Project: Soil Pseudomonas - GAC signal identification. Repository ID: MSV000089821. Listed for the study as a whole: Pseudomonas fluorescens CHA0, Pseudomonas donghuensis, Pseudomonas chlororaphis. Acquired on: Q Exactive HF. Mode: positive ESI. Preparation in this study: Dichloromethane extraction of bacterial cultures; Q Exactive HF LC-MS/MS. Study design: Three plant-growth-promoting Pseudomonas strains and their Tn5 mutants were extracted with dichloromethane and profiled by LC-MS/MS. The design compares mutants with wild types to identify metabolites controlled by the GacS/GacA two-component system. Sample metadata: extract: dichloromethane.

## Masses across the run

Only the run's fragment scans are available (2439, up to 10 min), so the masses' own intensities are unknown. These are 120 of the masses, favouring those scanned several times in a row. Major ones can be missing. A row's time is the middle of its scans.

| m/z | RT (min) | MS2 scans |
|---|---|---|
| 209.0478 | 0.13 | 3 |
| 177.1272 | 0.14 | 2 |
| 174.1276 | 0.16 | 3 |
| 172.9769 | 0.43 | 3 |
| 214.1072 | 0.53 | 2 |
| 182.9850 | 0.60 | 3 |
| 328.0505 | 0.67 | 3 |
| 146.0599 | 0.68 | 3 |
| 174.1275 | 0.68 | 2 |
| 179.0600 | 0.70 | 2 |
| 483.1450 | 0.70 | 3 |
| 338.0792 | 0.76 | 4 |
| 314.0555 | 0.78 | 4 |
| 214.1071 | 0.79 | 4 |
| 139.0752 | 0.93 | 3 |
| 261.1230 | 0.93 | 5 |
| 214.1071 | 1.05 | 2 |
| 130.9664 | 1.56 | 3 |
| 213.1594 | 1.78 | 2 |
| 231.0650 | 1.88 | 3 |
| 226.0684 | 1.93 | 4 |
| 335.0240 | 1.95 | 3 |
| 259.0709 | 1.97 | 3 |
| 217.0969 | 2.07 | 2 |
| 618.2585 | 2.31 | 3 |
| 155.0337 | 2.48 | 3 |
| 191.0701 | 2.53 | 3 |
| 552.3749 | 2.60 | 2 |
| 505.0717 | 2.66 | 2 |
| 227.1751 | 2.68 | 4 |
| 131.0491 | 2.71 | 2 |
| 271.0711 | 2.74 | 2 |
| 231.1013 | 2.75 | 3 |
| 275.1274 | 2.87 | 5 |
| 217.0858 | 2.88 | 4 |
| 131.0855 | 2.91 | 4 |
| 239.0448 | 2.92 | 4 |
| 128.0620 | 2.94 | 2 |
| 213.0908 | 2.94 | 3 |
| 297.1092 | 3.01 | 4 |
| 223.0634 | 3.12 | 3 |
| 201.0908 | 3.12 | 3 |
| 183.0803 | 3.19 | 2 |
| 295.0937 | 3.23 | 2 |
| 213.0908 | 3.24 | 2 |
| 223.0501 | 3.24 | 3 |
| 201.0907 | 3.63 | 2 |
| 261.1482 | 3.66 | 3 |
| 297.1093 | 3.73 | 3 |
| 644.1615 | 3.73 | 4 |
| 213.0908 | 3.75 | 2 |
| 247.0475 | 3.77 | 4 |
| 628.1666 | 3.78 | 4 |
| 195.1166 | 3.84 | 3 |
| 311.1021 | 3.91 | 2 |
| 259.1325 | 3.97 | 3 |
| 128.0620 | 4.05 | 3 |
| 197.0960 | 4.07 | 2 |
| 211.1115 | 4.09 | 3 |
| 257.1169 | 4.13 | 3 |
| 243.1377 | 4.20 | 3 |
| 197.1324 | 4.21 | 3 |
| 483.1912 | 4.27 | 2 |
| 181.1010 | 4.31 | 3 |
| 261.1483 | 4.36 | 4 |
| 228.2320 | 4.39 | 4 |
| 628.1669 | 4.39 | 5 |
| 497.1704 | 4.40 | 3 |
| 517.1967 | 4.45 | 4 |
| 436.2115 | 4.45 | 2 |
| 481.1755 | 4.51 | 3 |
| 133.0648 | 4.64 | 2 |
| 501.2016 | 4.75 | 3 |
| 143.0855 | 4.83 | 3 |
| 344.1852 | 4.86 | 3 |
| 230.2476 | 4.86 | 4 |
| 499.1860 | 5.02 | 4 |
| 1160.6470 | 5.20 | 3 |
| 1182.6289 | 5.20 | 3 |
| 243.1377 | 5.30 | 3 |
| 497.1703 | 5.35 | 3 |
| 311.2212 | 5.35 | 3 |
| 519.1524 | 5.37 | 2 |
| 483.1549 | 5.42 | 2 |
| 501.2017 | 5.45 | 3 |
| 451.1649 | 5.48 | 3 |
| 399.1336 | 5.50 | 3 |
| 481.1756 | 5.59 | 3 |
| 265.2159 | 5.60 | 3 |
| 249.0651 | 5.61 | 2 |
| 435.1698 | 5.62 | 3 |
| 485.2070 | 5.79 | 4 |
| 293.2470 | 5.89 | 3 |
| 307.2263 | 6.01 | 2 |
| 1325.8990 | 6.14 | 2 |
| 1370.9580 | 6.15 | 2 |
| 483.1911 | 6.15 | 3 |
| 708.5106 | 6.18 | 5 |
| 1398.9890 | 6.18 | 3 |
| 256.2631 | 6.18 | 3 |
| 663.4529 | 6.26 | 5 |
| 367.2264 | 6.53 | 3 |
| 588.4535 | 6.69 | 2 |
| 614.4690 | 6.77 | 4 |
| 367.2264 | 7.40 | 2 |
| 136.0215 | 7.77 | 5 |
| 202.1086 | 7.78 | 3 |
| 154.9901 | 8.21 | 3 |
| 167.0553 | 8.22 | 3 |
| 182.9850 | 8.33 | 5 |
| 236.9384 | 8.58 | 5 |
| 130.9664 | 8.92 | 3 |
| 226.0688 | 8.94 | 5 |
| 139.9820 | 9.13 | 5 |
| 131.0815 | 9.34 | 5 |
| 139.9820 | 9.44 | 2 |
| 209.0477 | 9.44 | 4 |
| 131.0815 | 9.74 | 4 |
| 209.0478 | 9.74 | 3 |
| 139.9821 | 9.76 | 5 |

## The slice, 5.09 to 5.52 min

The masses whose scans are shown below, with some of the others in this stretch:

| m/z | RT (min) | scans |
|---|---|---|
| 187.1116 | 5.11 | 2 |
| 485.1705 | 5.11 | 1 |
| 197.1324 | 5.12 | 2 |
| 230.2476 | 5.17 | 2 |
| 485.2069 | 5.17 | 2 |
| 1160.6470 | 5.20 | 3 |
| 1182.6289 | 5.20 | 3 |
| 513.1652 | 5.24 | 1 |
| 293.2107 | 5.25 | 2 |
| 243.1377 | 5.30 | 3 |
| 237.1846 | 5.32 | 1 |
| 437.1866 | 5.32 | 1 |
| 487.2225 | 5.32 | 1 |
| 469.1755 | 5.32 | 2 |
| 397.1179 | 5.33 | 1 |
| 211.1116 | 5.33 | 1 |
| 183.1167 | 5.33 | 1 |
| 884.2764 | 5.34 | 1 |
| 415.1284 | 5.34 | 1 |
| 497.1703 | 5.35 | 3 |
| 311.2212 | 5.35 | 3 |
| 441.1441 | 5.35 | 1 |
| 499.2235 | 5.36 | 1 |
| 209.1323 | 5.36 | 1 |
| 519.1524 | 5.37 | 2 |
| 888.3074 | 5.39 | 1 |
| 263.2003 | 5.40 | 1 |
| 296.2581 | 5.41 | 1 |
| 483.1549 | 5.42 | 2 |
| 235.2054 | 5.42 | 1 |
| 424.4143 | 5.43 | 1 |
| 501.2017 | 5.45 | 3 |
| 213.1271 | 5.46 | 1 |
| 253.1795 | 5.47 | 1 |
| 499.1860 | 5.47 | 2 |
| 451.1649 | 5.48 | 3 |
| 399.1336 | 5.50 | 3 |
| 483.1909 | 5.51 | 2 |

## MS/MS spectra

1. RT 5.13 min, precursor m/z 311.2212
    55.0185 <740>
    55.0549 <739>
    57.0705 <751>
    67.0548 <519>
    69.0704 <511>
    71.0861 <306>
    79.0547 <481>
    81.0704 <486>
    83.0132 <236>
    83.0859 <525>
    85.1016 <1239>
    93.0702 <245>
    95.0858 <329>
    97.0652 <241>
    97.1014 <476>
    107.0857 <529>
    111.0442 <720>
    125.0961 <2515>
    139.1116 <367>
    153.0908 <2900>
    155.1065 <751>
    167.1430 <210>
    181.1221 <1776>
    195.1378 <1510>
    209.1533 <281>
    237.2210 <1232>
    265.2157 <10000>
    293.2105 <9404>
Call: Ion formula C18H31O4+; adduct and structure open. (p = 1.00).
Peak formulas, by exact mass: m/z 55.0185 C3H3O+ | m/z 55.0549 C4H7+ | m/z 57.0705 C4H9+ | m/z 67.0548 C5H7+ | m/z 69.0704 C5H9+ | m/z 79.0547 C6H7+ | m/z 81.0704 C6H9+ | m/z 83.0859 C6H11+ | m/z 85.1016 C6H13+ | m/z 97.1014 C7H13+ | m/z 107.0857 C8H11+ | m/z 111.0442 C6H7O2+ | m/z 125.0961 C8H13O+ | m/z 153.0908 C9H13O2+ | m/z 155.1065 C9H15O2+ | m/z 181.1221 C11H17O2+ | m/z 195.1378 C12H19O2+ | m/z 237.2210 C16H29O+ loss of C2H2O3 | m/z 265.2157 C17H29O2+ loss of CH2O2 | m/z 293.2105 C18H29O3+ loss of H2O

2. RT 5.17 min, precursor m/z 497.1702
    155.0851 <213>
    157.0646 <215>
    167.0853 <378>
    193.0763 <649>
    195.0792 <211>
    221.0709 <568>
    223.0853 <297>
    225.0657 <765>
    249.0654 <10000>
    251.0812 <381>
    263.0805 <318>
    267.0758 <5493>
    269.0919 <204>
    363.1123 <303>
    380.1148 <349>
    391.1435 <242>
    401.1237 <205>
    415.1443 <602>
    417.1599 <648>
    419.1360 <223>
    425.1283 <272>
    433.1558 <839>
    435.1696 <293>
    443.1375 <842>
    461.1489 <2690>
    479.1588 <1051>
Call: Best ion formula, uncertain: C29H25N2O6+. (p = 0.75).
Peak formulas, by exact mass: m/z 193.0763 C13H9N2+ | m/z 221.0709 C14H9N2O+ | m/z 225.0657 C13H9N2O2+ | m/z 249.0654 C15H9N2O2+ | m/z 267.0758 C15H11N2O3+ | m/z 415.1443 C28H19N2O2+ | m/z 417.1599 C28H21N2O2+ loss of CH4O4 | m/z 433.1558 C28H21N2O3+ loss of CH2O2 + H2O | m/z 461.1489 C29H21N2O4+ loss of 2 H2O

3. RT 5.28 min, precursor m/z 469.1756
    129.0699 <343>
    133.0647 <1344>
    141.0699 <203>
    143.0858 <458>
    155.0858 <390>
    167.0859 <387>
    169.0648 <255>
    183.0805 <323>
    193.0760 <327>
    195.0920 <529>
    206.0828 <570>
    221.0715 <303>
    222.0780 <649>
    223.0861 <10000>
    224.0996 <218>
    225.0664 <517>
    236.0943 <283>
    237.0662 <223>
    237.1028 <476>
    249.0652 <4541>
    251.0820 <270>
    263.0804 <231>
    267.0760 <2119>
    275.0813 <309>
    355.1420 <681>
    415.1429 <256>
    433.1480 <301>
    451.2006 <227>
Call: Best ion formula, uncertain: C28H25N2O5+. Another ion of the same compound would help confirm this. (p = 0.80).
Peak formulas, by exact mass: m/z 133.0647 C9H9O+ | m/z 143.0858 C11H11+ | m/z 195.0920 C13H11N2+ | m/z 223.0861 C14H11N2O+ | m/z 225.0664 C13H9N2O2+ | m/z 237.1028 C15H13N2O+ | m/z 249.0652 C15H9N2O2+ | m/z 267.0760 C15H11N2O3+

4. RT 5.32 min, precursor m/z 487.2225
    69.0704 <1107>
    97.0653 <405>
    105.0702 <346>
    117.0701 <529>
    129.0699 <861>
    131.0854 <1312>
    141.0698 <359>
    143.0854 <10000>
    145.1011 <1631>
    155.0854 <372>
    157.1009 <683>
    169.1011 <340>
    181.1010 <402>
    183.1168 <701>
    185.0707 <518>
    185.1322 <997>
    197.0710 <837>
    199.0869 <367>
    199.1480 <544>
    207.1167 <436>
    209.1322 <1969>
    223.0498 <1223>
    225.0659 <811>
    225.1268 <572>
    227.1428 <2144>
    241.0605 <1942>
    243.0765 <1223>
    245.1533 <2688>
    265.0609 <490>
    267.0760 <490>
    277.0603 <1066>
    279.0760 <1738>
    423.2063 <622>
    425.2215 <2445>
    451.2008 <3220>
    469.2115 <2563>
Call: Best ion formula, uncertain: C29H31N2O5+. (p = 0.78).
Peak formulas, by exact mass: m/z 69.0704 C5H9+ | m/z 97.0653 C6H9O+ | m/z 117.0701 C9H9+ | m/z 129.0699 C10H9+ | m/z 131.0854 C10H11+ | m/z 143.0854 C11H11+ | m/z 145.1011 C11H13+ | m/z 157.1009 C12H13+ | m/z 181.1010 C14H13+ | m/z 183.1168 C14H15+ | m/z 185.0707 C11H9N2O+ | m/z 185.1322 C14H17+ | m/z 197.0710 C12H9N2O+ | m/z 199.1480 C15H19+ | m/z 207.1167 C16H15+ | m/z 209.1322 C16H17+ | m/z 223.0498 C13H7N2O2+ | m/z 225.0659 C13H9N2O2+ | m/z 225.1268 C16H17O+ | m/z 227.1428 C16H19O+ | m/z 241.0605 C13H9N2O3+ | m/z 243.0765 C13H11N2O3+ | m/z 245.1533 C16H21O2+ | m/z 265.0609 C15H9N2O3+ | m/z 267.0760 C15H11N2O3+ | m/z 277.0603 C16H9N2O3+ | m/z 279.0760 C16H11N2O3+ | m/z 423.2063 C28H27N2O2+ loss of CH2O2 + H2O | m/z 451.2008 C29H27N2O3+ loss of 2 H2O | m/z 469.2115 C29H29N2O4+ loss of H2O

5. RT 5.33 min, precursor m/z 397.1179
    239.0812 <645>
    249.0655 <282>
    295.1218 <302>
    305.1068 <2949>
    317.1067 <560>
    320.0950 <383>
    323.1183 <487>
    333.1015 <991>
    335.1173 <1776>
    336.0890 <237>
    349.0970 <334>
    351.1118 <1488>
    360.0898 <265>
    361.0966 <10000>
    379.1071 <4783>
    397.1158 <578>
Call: Ion C24H17N2O4+, likely [M+H]+ of C24H16N2O4; structure open. (p = 0.94).
Peak formulas, by exact mass: m/z 239.0812 C14H11N2O2+ | m/z 305.1068 C22H13N2+ loss of C2H4O4 | m/z 317.1067 C23H13N2+ loss of CH4O4 | m/z 323.1183 C22H15N2O+ loss of C2H2O3 | m/z 335.1173 C23H15N2O+ loss of CH2O3 | m/z 361.0966 C24H13N2O2+ loss of 2 H2O | m/z 379.1071 C24H15N2O3+ loss of H2O | m/z 397.1158 C24H17N2O4+ precursor

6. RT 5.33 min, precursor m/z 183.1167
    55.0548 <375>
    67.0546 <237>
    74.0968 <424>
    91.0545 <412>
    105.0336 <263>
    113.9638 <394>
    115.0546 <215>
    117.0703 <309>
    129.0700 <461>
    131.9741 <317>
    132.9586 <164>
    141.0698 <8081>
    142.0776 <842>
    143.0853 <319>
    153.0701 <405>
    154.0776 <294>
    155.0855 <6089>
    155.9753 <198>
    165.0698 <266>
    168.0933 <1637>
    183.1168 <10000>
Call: Ion formula C14H15+; adduct and structure open. (p = 1.00).
Peak formulas, by exact mass: m/z 55.0548 C4H7+ | m/z 91.0545 C7H7+ loss of C7H8 | m/z 129.0700 C10H9+ loss of C4H6 | m/z 141.0698 C11H9+ loss of C3H6 | m/z 142.0776 C11H10+• | m/z 153.0701 C12H9+ loss of C2H6 | m/z 155.0855 C12H11+ loss of C2H4 | m/z 168.0933 C13H12+• | m/z 183.1168 C14H15+ precursor

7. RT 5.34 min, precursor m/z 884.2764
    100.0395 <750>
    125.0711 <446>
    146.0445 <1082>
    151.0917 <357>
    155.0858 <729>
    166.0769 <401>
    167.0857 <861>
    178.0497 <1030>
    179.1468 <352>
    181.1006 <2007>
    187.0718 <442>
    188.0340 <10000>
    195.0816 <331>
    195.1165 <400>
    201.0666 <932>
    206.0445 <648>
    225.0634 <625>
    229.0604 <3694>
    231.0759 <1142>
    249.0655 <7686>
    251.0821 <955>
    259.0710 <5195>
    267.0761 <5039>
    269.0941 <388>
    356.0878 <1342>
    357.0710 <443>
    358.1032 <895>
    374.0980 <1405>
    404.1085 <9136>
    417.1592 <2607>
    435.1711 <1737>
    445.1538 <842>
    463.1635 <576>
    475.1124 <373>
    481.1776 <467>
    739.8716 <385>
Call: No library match. Formula: undetermined. Low-mass fragments fit 155.0858 C12H11+, 100.0395 C4H6NO2+.

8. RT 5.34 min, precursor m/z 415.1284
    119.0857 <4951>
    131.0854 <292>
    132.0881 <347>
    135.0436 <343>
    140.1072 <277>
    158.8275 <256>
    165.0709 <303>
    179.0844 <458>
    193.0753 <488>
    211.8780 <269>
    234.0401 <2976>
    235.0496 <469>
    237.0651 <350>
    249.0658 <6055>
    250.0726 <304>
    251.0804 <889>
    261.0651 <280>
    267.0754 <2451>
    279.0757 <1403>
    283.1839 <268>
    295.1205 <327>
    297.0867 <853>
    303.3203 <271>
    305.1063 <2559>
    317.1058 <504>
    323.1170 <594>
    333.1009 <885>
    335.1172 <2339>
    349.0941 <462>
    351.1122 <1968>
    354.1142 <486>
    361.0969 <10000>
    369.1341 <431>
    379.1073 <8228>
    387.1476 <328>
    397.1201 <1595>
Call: Ion formula C24H19N2O5+; adduct and structure open. Another ion of the same compound would help confirm this. (p = 0.92).
Peak formulas, by exact mass: m/z 119.0857 C9H11+ | m/z 193.0753 C13H9N2+ | m/z 234.0401 C11H8NO5+ | m/z 249.0658 C15H9N2O2+ | m/z 279.0757 C16H11N2O3+ | m/z 297.0867 C16H13N2O4+ | m/z 351.1122 C23H15N2O2+ loss of CH2O2 + H2O | m/z 361.0969 C24H13N2O2+ loss of 3 H2O | m/z 379.1073 C24H15N2O3+ loss of 2 H2O

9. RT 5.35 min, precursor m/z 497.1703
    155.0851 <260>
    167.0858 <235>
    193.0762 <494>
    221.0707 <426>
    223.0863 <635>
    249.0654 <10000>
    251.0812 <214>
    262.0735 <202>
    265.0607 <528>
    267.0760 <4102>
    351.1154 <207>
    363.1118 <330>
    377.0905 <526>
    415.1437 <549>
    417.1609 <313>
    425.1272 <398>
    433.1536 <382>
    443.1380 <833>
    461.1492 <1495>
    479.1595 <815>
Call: Best ion formula, uncertain: C29H25N2O6+. (p = 0.75).
Peak formulas, by exact mass: m/z 193.0762 C13H9N2+ | m/z 221.0707 C14H9N2O+ | m/z 223.0863 C14H11N2O+ | m/z 249.0654 C15H9N2O2+ | m/z 265.0607 C15H9N2O3+ | m/z 267.0760 C15H11N2O3+ | m/z 415.1437 C28H19N2O2+ | m/z 461.1492 C29H21N2O4+ loss of 2 H2O | m/z 479.1595 C29H23N2O5+ loss of H2O

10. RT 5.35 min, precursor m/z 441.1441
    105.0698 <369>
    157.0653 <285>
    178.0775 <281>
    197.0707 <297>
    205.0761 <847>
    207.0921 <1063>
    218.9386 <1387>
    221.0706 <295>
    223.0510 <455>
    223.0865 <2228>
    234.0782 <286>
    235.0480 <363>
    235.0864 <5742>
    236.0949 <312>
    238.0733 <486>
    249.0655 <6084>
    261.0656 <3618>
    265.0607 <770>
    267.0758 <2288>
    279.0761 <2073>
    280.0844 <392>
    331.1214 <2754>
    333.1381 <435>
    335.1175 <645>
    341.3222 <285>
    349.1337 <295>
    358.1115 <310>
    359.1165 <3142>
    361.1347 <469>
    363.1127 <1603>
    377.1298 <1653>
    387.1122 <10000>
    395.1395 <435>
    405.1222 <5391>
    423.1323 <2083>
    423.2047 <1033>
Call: Ion C26H21N2O5+, likely [M+H]+ of C26H20N2O5; structure open. (p = 0.73).
Peak formulas, by exact mass: m/z 205.0761 C14H9N2+ | m/z 207.0921 C14H11N2+ | m/z 223.0510 C13H7N2O2+ | m/z 223.0865 C14H11N2O+ | m/z 235.0864 C15H11N2O+ | m/z 249.0655 C15H9N2O2+ | m/z 261.0656 C16H9N2O2+ | m/z 265.0607 C15H9N2O3+ | m/z 267.0758 C15H11N2O3+ | m/z 279.0761 C16H11N2O3+ | m/z 331.1214 C21H17NO3+• | m/z 333.1381 C24H17N2+ | m/z 335.1175 C23H15N2O+ | m/z 359.1165 C22H17NO4+• | m/z 361.1347 C25H17N2O+ loss of CH4O4 | m/z 363.1127 C24H15N2O2+ loss of C2H6O3 | m/z 377.1298 C25H17N2O2+ loss of CH2O2 + H2O | m/z 387.1122 C26H15N2O2+ loss of 3 H2O | m/z 395.1395 C25H19N2O3+ loss of CH2O2

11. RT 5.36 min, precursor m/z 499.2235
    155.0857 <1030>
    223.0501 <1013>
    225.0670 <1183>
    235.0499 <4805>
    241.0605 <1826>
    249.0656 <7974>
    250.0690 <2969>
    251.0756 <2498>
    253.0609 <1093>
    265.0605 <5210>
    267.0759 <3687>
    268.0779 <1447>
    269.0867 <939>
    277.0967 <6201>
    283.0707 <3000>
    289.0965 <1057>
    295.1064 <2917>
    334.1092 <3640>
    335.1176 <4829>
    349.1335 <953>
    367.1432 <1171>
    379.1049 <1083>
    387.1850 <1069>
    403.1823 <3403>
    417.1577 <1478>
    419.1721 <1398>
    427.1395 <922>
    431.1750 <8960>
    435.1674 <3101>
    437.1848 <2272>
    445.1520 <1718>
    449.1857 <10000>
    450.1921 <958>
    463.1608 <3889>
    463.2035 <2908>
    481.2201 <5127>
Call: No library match. Formula: undetermined. Losses from the precursor: 2 H2O to 463.2035. Low-mass fragments fit 155.0857 C12H11+.

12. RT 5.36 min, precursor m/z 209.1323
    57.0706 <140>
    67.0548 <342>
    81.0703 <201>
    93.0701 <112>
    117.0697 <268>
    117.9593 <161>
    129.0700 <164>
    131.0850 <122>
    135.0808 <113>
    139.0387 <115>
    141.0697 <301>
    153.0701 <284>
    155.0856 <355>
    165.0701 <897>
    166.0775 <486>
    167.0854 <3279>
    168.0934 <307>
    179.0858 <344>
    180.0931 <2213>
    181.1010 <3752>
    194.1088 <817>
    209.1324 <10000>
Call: Ion formula C16H17+; adduct and structure open. (p = 0.99).
Peak formulas, by exact mass: m/z 67.0548 C5H7+ | m/z 81.0703 C6H9+ | m/z 117.0697 C9H9+ loss of C7H8 | m/z 129.0700 C10H9+ loss of C6H8 | m/z 141.0697 C11H9+ loss of C5H8 | m/z 153.0701 C12H9+ loss of C4H8 | m/z 155.0856 C12H11+ loss of C4H6 | m/z 165.0701 C13H9+ loss of C3H8 | m/z 166.0775 C13H10+• | m/z 167.0854 C13H11+ loss of C3H6 | m/z 179.0858 C14H11+ loss of C2H6 | m/z 180.0931 C14H12+• | m/z 181.1010 C14H13+ loss of C2H4 | m/z 194.1088 C15H14+• | m/z 209.1324 C16H17+ precursor

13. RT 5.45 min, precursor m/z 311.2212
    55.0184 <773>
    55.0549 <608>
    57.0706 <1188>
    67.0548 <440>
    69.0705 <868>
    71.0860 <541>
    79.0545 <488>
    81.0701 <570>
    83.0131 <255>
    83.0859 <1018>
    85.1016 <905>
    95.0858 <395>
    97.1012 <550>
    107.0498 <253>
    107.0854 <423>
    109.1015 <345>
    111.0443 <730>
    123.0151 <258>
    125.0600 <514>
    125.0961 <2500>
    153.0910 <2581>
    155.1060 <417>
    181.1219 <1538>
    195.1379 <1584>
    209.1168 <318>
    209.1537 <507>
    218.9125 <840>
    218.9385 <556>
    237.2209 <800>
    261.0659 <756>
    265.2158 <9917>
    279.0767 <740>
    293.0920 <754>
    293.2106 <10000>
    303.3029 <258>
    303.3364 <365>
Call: Ion formula C18H31O4+; adduct and structure open. (p = 1.00).
Peak formulas, by exact mass: m/z 55.0184 C3H3O+ | m/z 55.0549 C4H7+ | m/z 57.0706 C4H9+ | m/z 67.0548 C5H7+ | m/z 69.0705 C5H9+ | m/z 71.0860 C5H11+ | m/z 79.0545 C6H7+ | m/z 81.0701 C6H9+ | m/z 83.0859 C6H11+ | m/z 85.1016 C6H13+ | m/z 97.1012 C7H13+ | m/z 107.0854 C8H11+ | m/z 111.0443 C6H7O2+ | m/z 125.0600 C7H9O2+ | m/z 125.0961 C8H13O+ | m/z 153.0910 C9H13O2+ | m/z 155.1060 C9H15O2+ | m/z 181.1219 C11H17O2+ | m/z 195.1379 C12H19O2+ | m/z 209.1537 C13H21O2+ | m/z 237.2209 C16H29O+ loss of C2H2O3 | m/z 265.2158 C17H29O2+ loss of CH2O2 | m/z 293.2106 C18H29O3+ loss of H2O

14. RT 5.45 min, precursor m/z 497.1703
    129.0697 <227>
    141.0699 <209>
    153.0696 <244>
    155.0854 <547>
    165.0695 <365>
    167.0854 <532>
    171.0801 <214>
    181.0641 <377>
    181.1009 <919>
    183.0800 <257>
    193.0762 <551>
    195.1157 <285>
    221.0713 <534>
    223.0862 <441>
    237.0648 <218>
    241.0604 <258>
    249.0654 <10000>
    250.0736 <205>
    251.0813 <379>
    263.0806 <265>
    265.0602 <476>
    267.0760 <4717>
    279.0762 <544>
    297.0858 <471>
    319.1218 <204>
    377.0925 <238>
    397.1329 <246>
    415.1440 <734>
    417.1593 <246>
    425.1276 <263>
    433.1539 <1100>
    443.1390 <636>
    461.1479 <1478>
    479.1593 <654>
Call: Best ion formula, uncertain: C29H25N2O6+. (p = 0.75).
Peak formulas, by exact mass: m/z 155.0854 C12H11+ | m/z 167.0854 C13H11+ | m/z 181.1009 C14H13+ | m/z 193.0762 C13H9N2+ | m/z 221.0713 C14H9N2O+ | m/z 223.0862 C14H11N2O+ | m/z 249.0654 C15H9N2O2+ | m/z 265.0602 C15H9N2O3+ | m/z 267.0760 C15H11N2O3+ | m/z 279.0762 C16H11N2O3+ | m/z 415.1440 C28H19N2O2+ | m/z 433.1539 C28H21N2O3+ loss of CH2O2 + H2O | m/z 443.1390 C29H19N2O3+ loss of 3 H2O | m/z 479.1593 C29H23N2O5+ loss of H2O

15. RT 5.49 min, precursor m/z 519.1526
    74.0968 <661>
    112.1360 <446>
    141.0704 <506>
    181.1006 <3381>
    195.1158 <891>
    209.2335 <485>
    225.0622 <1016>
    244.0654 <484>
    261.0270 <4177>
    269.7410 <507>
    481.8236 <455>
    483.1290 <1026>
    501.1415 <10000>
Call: Best ion formula, uncertain: C29H24N2NaO6+. Another ion of the same compound would help confirm this. (p = 0.73).
Peak formulas, by exact mass: m/z 74.0968 C4H12N+ | m/z 141.0704 C11H9+ | m/z 181.1006 C14H13+ | m/z 501.1415 C29H22N2NaO5+ loss of H2O

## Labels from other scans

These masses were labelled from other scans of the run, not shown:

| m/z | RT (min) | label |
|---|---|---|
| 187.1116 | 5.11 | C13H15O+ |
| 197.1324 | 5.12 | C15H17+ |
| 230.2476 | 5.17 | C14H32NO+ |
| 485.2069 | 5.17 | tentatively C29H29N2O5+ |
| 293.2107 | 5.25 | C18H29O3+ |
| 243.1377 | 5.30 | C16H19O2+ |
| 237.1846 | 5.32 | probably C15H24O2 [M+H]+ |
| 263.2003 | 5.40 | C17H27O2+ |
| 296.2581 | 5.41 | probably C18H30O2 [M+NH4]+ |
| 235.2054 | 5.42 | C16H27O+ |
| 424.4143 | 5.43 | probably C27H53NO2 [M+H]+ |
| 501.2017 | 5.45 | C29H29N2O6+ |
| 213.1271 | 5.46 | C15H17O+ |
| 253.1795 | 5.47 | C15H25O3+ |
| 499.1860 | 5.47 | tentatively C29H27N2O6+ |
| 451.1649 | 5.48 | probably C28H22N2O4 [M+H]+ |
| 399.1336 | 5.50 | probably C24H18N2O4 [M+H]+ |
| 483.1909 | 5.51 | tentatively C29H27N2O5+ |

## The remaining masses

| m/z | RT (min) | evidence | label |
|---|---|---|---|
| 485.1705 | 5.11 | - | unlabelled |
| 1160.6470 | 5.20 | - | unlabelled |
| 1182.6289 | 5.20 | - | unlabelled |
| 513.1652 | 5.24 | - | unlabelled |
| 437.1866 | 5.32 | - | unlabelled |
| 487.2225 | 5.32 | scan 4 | tentatively C29H31N2O5+ |
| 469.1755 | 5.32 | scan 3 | tentatively C28H25N2O5+ |
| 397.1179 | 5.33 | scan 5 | probably C24H16N2O4 [M+H]+ |
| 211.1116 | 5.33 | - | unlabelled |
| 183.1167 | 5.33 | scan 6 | C14H15+ |
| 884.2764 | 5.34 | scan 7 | unlabelled |
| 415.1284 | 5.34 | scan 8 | probably C24H19N2O5+ |
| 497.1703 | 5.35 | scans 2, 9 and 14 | tentatively C29H25N2O6+ |
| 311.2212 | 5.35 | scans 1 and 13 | C18H31O4+ |
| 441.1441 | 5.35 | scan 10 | probably C26H20N2O5 [M+H]+ |
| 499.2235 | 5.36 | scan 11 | unlabelled |
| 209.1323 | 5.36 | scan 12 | C16H17+ |
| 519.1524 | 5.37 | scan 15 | tentatively C29H24N2NaO6+ |
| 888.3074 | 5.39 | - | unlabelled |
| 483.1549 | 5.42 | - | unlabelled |